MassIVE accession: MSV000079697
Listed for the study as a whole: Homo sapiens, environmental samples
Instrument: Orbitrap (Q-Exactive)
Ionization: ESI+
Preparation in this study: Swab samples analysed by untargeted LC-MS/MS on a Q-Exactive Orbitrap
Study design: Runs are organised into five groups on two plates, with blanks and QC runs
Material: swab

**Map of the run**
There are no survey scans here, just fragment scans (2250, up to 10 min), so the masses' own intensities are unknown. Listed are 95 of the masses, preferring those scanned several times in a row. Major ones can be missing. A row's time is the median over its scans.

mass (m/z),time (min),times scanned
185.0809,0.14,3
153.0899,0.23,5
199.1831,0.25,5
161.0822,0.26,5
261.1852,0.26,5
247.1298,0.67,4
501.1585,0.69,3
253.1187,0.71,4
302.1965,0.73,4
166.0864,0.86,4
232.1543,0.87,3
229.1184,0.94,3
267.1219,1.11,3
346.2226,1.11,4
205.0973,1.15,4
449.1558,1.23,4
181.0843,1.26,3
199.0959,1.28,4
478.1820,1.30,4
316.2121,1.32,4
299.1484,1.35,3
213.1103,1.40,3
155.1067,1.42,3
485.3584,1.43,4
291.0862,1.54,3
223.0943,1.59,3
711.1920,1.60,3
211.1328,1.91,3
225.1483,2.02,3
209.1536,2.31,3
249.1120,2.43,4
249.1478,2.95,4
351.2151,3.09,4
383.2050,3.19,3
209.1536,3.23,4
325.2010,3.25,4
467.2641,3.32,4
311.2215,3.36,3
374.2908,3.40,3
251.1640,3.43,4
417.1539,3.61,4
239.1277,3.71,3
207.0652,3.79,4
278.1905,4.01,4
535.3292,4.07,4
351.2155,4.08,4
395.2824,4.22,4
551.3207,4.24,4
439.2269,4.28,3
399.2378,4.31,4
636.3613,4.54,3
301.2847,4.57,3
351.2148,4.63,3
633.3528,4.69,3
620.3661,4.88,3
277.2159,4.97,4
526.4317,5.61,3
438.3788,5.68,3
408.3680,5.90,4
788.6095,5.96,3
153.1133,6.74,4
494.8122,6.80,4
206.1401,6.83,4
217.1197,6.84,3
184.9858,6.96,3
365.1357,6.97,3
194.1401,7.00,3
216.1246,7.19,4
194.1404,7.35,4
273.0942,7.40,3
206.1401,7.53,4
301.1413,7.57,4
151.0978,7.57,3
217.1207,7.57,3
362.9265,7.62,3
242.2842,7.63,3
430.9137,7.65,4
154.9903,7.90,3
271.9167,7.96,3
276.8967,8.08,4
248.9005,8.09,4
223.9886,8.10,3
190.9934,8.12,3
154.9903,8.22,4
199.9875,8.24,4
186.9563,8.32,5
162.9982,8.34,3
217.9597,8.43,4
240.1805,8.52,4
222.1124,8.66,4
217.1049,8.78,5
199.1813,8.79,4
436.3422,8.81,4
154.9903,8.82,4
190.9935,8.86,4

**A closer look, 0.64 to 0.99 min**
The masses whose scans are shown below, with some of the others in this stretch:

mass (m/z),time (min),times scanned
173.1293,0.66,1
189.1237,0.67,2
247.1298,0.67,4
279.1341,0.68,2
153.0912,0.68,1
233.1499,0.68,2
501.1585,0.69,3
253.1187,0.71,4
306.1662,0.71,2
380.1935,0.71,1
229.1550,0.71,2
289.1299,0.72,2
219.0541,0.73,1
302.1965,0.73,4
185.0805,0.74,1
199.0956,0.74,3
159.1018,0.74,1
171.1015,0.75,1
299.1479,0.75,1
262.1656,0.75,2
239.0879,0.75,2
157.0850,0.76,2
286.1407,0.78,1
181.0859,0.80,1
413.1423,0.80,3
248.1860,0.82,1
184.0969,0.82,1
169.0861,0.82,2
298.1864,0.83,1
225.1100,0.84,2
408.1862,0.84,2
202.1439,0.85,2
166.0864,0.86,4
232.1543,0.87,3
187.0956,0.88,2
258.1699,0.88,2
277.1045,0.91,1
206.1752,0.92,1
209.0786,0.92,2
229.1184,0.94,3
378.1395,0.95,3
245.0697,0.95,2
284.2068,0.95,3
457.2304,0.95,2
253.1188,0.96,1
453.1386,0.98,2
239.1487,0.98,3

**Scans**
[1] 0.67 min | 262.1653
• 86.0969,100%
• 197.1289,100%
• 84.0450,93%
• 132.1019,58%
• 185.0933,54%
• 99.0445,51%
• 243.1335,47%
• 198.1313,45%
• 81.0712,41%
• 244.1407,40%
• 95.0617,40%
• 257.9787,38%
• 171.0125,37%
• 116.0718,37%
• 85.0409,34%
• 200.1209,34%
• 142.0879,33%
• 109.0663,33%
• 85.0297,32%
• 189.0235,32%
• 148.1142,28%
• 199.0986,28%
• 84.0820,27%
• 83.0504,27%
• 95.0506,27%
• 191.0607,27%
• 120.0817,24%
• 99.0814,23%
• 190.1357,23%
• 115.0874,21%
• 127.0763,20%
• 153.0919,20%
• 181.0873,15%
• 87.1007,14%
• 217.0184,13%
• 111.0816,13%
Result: The ion is C12H24NO5+. A better scan would help confirm this. Some main peaks are unassigned, so the spectrum may be mixed.

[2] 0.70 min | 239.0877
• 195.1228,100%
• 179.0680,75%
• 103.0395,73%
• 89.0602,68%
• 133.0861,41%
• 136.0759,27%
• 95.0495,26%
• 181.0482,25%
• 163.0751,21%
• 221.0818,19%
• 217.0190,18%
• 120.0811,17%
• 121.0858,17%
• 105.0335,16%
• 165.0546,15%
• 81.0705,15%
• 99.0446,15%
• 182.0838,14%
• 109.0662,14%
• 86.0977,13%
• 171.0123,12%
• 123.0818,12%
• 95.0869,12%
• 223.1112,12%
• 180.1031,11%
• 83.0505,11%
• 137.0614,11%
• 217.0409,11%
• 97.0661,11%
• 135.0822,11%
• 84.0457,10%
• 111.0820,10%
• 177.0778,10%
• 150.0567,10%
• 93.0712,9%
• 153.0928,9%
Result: Precursor loses C2H4O2 to 179.0680. By mass alone: 133.0861 C6H13O3+, 121.0858 C5H13O3+, 103.0395 C4H7O3+, 99.0446 C5H7O2+, 95.0495 C6H7O+, 89.0602 C4H9O2+, 81.0705 C6H9+.

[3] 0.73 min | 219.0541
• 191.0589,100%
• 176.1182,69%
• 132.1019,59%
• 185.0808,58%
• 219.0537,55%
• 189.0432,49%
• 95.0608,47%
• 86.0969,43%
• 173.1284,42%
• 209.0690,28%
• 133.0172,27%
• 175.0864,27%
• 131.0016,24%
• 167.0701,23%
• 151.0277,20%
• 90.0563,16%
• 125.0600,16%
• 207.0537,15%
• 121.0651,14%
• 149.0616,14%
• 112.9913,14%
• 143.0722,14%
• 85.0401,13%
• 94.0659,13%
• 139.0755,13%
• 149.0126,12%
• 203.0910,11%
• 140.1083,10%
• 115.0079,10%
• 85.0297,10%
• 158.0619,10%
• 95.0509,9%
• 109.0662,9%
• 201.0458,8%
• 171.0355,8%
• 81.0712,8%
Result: Likely iron adduct ion: FeC5H15N4O2+. A better scan would help confirm this. Estimated probability 0.87.

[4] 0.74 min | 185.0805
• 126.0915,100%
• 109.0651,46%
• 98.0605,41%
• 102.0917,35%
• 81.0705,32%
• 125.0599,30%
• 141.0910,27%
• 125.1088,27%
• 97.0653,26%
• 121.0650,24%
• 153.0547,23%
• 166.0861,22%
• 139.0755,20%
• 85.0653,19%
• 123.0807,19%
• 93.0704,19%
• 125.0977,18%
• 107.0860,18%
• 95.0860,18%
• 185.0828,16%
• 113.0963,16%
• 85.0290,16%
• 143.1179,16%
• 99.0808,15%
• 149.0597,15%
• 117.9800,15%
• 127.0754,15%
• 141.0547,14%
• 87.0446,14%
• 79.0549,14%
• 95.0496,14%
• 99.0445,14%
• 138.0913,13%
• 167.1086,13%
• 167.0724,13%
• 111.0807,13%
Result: Likely formula C9H12O4 ([M+H]+, ion C9H13O4+). Estimated probability 0.78.
Structure candidates for C9H12O4 [M+H]+, most likely first: Vanylglycol, COc1cc(C(O)CO)ccc1O 0.15; none of these 0.85
Peak assignments: 79.0549 C6H7+; 81.0705 C6H9+; 85.0290 C4H5O2+; 85.0653 C5H9O+; 87.0446 C4H7O2+ loss of C5H6O2; 93.0704 C7H9+ loss of C2H4O4; 95.0496 C6H7O+ loss of C3H6O3; 95.0860 C7H11+ loss of C2H2O4; 97.0653 C6H9O+ loss of C3H4O3; 99.0445 C5H7O2+ loss of C4H6O2; 99.0808 C6H11O+ loss of C3H2O3; 107.0860 C8H11+ loss of CH2O4; 109.0651 C7H9O+ loss of C2H4O3; 111.0807 C7H11O+ loss of C2H2O3; 113.0963 C7H13O+ loss of C2O3; 121.0650 C8H9O+ loss of CH2O2 + H2O; 125.0599 C7H9O2+ loss of C2H4O2; 127.0754 C7H11O2+ loss of C2H2O2; 139.0755 C8H11O2+ loss of CH2O2; 141.0547 C7H9O3+ loss of C2H4O; 141.0910 C8H13O2+ loss of CO2; 149.0597 C9H9O2+ loss of 2 H2O; 153.0547 C8H9O3+ loss of CH4O; 185.0828 C9H13O4+ (precursor)

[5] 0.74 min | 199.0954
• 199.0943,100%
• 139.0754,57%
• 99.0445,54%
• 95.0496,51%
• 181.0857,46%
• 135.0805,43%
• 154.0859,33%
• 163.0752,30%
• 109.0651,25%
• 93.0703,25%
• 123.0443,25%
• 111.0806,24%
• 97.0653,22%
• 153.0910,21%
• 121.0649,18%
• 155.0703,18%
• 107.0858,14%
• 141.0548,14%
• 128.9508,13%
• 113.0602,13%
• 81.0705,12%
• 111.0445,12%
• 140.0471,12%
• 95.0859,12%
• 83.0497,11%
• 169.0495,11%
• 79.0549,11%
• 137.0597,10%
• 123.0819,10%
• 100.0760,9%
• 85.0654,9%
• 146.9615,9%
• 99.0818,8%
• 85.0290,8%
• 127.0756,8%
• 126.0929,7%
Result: Precursor loses H2O to 181.0857, 2 H2O to 163.0752, CH2O2 to 153.0910, C2H4O2 to 139.0754. By mass alone: 155.0703 C8H11O3+, 141.0548 C7H9O3+, 127.0756 C7H11O2+, 123.0443 C7H7O2+, 121.0649 C8H9O+, 113.0602 C6H9O2+, 111.0806 C7H11O+, 111.0445 C6H7O2+, 109.0651 C7H9O+, 107.0858 C8H11+, 99.0445 C5H7O2+, 97.0653 C6H9O+, 95.0859 C7H11+, 95.0496 C6H7O+, 93.0703 C7H9+, 85.0654 C5H9O+, 85.0290 C4H5O2+, 83.0497 C5H7O+, 81.0705 C6H9+, 79.0549 C6H7+.

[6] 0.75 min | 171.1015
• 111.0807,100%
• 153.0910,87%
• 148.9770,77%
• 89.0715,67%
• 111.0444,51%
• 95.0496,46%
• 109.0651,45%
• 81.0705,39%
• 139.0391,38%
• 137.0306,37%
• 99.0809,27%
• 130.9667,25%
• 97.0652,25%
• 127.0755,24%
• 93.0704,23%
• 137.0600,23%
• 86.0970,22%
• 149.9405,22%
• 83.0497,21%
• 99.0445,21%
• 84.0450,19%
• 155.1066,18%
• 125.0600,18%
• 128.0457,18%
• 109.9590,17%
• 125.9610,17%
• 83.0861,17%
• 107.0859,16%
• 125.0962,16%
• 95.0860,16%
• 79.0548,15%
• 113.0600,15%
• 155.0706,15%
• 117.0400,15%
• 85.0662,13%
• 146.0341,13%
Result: Precursor loses H2O to 153.0910, C2H6O to 125.0600, C2H4O2 to 111.0807, CH2O2 + H2O to 107.0859. By mass alone: 155.0706 C8H11O3+, 127.0755 C7H11O2+, 125.0600 C7H9O2+, 113.0600 C6H9O2+, 111.0807 C7H11O+, 111.0444 C6H7O2+, 109.0651 C7H9O+, 107.0859 C8H11+, 99.0809 C6H11O+, 99.0445 C5H7O2+, 97.0652 C6H9O+, 95.0860 C7H11+, 95.0496 C6H7O+, 93.0704 C7H9+, 83.0861 C6H11+, 83.0497 C5H7O+, 81.0705 C6H9+, 79.0548 C6H7+.

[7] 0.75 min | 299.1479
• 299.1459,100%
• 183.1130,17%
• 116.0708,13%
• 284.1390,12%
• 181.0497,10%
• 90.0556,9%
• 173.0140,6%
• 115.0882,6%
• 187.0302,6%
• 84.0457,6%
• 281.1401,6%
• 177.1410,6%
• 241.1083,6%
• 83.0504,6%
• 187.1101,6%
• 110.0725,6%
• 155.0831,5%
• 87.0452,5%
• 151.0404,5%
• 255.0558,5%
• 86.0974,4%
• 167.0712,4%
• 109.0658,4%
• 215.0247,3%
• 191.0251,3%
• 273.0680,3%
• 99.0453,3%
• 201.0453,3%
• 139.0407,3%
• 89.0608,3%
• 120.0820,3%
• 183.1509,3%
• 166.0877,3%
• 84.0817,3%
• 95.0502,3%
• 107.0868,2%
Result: By mass alone: 167.0712 C9H11O3+, 116.0708 C5H10NO2+, 90.0556 C3H8NO2+.

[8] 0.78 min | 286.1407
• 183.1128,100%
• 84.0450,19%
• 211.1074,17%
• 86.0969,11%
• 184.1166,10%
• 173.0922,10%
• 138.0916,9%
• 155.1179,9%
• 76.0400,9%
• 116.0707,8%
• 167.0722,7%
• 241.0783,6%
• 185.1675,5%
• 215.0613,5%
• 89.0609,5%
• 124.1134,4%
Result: Likely formula C12H19N3O5 ([M+H]+, ion C12H20N3O5+). Estimated probability 0.73.
Structure candidates for C12H21N3O6 [M+H-H2O]+, most likely first: Glu-Val-Gly, CC(C)C(NC(=O)C(N)CCC(=O)O)C(=O)NCC(=O)O 0.10; none of these 0.90
Peak assignments: 76.0400 C2H6NO2+; 84.0450 C4H6NO+; 86.0969 C5H12N+; 116.0707 C5H10NO2+; 138.0916 C8H12NO+; 155.1179 C8H15N2O+; 173.0922 C7H13N2O3+; 183.1128 C9H15N2O2+; 211.1074 C10H15N2O3+ loss of C2H5NO2

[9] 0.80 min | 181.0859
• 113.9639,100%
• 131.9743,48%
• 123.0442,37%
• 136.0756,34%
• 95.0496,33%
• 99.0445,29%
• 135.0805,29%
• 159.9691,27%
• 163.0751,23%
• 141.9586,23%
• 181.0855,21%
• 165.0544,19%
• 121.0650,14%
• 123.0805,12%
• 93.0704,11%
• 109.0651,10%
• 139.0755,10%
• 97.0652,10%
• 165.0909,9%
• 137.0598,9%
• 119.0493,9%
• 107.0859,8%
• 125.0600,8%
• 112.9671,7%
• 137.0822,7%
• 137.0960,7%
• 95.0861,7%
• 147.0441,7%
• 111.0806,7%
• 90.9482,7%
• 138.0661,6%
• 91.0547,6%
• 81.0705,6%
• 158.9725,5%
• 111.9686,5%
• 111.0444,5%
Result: Tentative composition C10H13O3+.

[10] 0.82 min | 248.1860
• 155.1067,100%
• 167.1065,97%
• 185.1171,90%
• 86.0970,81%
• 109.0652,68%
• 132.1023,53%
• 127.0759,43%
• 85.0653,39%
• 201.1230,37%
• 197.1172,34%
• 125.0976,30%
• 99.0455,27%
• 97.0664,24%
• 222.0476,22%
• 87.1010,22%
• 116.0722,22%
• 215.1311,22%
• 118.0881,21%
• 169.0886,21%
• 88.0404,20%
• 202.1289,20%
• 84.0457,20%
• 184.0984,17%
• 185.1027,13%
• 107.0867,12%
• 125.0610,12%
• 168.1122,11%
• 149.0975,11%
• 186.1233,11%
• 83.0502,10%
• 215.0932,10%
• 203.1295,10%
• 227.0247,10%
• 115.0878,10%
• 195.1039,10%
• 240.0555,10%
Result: Tentative composition C12H26NO4+. Estimated probability 0.78.
Peak assignments: 85.0653 C5H9O+; 109.0652 C7H9O+; 127.0759 C7H11O2+; 155.1067 C9H15O2+; 167.1065 C10H15O2+; 185.1171 C10H17O3+

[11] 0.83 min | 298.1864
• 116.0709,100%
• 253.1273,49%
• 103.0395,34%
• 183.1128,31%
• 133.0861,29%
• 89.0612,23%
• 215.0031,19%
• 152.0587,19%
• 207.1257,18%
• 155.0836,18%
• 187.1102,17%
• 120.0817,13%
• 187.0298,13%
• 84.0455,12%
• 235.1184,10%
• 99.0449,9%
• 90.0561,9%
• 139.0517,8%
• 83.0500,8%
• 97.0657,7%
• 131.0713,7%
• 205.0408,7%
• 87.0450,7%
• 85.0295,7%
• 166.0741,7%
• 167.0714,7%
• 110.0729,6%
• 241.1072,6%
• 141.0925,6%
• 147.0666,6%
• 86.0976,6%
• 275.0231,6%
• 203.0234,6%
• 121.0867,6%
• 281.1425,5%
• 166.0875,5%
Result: The ion is C12H28NO7+. A better scan would help confirm this. Estimated probability 0.96.
Peak assignments: 83.0500 C5H7O+; 87.0450 C4H7O2+; 97.0657 C6H9O+; 99.0449 C5H7O2+; 103.0395 C4H7O3+; 131.0713 C6H11O3+; 133.0861 C6H13O3+; 167.0714 C9H11O3+; 207.1257 C12H17NO2+•; 235.1184 C10H19O6+; 253.1273 C10H21O7+ loss of C2H7N

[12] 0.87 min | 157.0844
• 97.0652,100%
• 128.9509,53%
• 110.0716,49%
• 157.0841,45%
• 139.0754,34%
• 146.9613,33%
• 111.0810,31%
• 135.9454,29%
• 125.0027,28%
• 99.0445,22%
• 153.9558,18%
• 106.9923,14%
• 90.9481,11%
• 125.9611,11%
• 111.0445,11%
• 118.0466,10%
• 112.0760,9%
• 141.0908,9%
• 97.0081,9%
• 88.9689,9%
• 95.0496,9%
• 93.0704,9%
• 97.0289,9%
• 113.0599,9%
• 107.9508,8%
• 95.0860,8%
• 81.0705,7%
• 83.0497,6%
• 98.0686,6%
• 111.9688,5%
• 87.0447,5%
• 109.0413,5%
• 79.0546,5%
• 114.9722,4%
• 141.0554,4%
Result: By mass alone: 113.0599 C6H9O2+, 112.0760 C6H10NO+, 111.0445 C6H7O2+, 99.0445 C5H7O2+, 97.0652 C6H9O+, 97.0289 C5H5O2+, 87.0447 C4H7O2+, 83.0497 C5H7O+.

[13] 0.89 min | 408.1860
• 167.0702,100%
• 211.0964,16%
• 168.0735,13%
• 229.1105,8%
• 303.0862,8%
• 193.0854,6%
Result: [M+NH4]+ of C17H26O10; a weak lead is COc1cc(CC(O)CO)cc(OC)c1OC1OC(CO)C(O)C(O)C1O or something close to it. Estimated probability 0.53.
Peak assignments: 167.0702 C9H11O3+; 193.0854 C11H13O3+; 211.0964 C11H15O4+

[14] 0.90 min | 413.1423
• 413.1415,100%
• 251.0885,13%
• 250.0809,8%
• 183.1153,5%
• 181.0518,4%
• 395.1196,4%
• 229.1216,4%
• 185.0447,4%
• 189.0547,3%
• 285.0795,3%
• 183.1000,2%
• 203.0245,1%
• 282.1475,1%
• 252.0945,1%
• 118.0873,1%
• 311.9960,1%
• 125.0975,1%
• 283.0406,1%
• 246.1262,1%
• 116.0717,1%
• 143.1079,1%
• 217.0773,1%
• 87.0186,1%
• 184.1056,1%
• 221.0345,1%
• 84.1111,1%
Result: Comes out with scan 13, and together they fit one molecule, C17H26O10, as [M+NH4]+ there and [M+Na]+ here. The ion is then C17H26NaO10+.
Structure candidates for C17H26O10 [M+Na]+, most likely first: COc1cc(CC(O)CO)cc(OC)c1OC1OC(CO)C(O)C(O)C1O 0.50; none of these 0.50
Peak assignments: 183.1000 C8H16NaO3+; 185.0447 C8H9O5+; 189.0547 C11H9O3+; 229.1216 C15H17O2+; 250.0809 C11H15NaO5+•; 251.0885 C11H16NaO5+; 282.1475 C15H22O5+•; 413.1415 C17H26NaO10+ (precursor)

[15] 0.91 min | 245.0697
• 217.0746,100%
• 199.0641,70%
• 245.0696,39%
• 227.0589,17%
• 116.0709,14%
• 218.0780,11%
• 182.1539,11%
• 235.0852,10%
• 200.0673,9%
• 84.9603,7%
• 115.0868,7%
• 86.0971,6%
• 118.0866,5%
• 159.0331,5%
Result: Reads as metal adduct ion. A better scan would help confirm this. Estimated probability 0.83.

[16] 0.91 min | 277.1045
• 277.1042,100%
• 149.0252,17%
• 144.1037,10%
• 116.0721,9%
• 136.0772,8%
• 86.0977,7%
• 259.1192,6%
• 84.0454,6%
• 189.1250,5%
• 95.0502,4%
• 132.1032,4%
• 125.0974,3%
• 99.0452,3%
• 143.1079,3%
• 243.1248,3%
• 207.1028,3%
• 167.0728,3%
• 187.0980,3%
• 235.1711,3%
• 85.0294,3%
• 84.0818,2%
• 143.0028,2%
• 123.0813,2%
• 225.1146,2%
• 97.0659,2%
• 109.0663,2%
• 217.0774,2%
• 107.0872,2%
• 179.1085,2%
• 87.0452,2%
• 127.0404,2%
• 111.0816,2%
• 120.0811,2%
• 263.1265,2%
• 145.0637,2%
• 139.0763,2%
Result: By mass alone: 120.0811 C8H10N+.

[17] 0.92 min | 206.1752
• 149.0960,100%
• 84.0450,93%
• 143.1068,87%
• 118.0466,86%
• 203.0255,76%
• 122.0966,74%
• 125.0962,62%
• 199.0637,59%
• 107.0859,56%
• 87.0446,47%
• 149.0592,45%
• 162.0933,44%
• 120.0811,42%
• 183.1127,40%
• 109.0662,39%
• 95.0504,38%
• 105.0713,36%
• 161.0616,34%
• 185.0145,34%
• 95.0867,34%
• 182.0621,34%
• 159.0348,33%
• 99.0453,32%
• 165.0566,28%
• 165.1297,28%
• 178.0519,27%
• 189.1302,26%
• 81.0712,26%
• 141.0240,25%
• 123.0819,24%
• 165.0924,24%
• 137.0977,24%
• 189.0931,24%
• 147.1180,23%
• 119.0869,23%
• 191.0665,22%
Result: Tentative composition C10H24NO3+. Some main peaks are unassigned, so the spectrum may be mixed.

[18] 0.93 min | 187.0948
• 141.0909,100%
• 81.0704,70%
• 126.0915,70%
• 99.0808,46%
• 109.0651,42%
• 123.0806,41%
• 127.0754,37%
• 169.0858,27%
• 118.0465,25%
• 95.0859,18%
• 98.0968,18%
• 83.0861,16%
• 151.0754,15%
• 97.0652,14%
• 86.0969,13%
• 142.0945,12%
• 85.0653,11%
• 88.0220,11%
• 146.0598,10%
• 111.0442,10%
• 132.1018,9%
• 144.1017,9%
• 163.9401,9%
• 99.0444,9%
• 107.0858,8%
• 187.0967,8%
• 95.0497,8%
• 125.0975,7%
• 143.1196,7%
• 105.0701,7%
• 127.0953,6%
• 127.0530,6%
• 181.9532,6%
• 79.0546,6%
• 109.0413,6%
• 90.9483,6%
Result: By mass alone: 127.0754 C7H11O2+, 111.0442 C6H7O2+, 109.0651 C7H9O+, 107.0858 C8H11+, 99.0444 C5H7O2+.

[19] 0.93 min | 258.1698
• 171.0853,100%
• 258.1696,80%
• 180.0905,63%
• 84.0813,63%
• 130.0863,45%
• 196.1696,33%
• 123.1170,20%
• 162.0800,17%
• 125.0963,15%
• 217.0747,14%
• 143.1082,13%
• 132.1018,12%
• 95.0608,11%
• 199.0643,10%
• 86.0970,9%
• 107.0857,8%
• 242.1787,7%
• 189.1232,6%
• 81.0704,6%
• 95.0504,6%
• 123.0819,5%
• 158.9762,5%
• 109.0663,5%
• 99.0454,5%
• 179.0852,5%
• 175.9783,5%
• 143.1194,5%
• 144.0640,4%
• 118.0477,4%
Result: Tentative composition C13H24NO4+.

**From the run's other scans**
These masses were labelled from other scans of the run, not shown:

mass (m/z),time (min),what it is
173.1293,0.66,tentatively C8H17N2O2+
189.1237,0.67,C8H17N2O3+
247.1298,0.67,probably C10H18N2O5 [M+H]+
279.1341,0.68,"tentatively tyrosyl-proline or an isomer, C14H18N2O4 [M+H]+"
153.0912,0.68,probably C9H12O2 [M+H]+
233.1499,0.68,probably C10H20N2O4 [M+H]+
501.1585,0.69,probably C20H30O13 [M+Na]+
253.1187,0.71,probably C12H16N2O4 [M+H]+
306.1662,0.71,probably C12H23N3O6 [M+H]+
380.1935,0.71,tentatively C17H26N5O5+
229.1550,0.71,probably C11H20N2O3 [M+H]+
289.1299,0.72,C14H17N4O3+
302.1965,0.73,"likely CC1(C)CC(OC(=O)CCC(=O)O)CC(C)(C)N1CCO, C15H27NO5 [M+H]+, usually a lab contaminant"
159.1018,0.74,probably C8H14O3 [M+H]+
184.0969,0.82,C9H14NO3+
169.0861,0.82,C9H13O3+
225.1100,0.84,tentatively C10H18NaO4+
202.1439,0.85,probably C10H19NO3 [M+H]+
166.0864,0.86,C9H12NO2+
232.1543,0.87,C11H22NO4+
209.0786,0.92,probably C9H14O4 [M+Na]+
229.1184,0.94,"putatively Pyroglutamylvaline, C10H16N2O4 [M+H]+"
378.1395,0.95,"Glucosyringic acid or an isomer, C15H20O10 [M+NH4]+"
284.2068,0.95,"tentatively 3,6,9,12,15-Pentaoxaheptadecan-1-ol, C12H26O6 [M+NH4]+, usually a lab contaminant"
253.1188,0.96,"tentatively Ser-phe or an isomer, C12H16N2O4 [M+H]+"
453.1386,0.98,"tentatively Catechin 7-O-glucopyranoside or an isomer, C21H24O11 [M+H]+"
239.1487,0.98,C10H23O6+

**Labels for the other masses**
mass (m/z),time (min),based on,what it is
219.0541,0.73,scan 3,probably an iron adduct ion
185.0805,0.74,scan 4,probably C9H12O4 [M+H]+
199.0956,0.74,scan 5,no label
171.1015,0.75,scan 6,no label
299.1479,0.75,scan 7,no label
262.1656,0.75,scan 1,probably C12H24NO5+ (the spectrum may be mixed)
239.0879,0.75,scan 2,no label
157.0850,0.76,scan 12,no label
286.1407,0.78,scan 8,probably C12H19N3O5 [M+H]+
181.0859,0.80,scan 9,tentatively C10H13O3+
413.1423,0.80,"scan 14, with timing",probably [M+Na]+ of the molecule that gives 408.1862 (tentatively COc1cc(CC(O)CO)cc(OC)c1OC1OC(CO)C(O)C(O)C1O or an isomer)
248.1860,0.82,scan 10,tentatively C12H26NO4+
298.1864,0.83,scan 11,probably C12H28NO7+
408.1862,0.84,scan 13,"tentatively COc1cc(CC(O)CO)cc(OC)c1OC1OC(CO)C(O)C(O)C1O or an isomer, C17H26O10 [M+NH4]+"
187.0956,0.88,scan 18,no label
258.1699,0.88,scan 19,tentatively C13H24NO4+
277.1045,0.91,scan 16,no label
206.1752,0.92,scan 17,tentatively C10H24NO3+ (the spectrum may be mixed)
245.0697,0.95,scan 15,probably a metal adduct ion
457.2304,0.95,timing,probably [2M+H]+ of the molecule that gives 229.1184 (putatively Pyroglutamylvaline)

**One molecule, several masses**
- At 0.84 min, 2 masses probably come from one molecule, tentatively COc1cc(CC(O)CO)cc(OC)c1OC1OC(CO)C(O)C(O)C1O or an isomer (C17H26O10): 408.1862 [M+NH4]+ and 413.1423 [M+Na]+.
- At 0.94 min, 2 masses probably come from one molecule, putatively Pyroglutamylvaline (C10H16N2O4): 229.1184 [M+H]+ and 457.2304 [2M+H]+.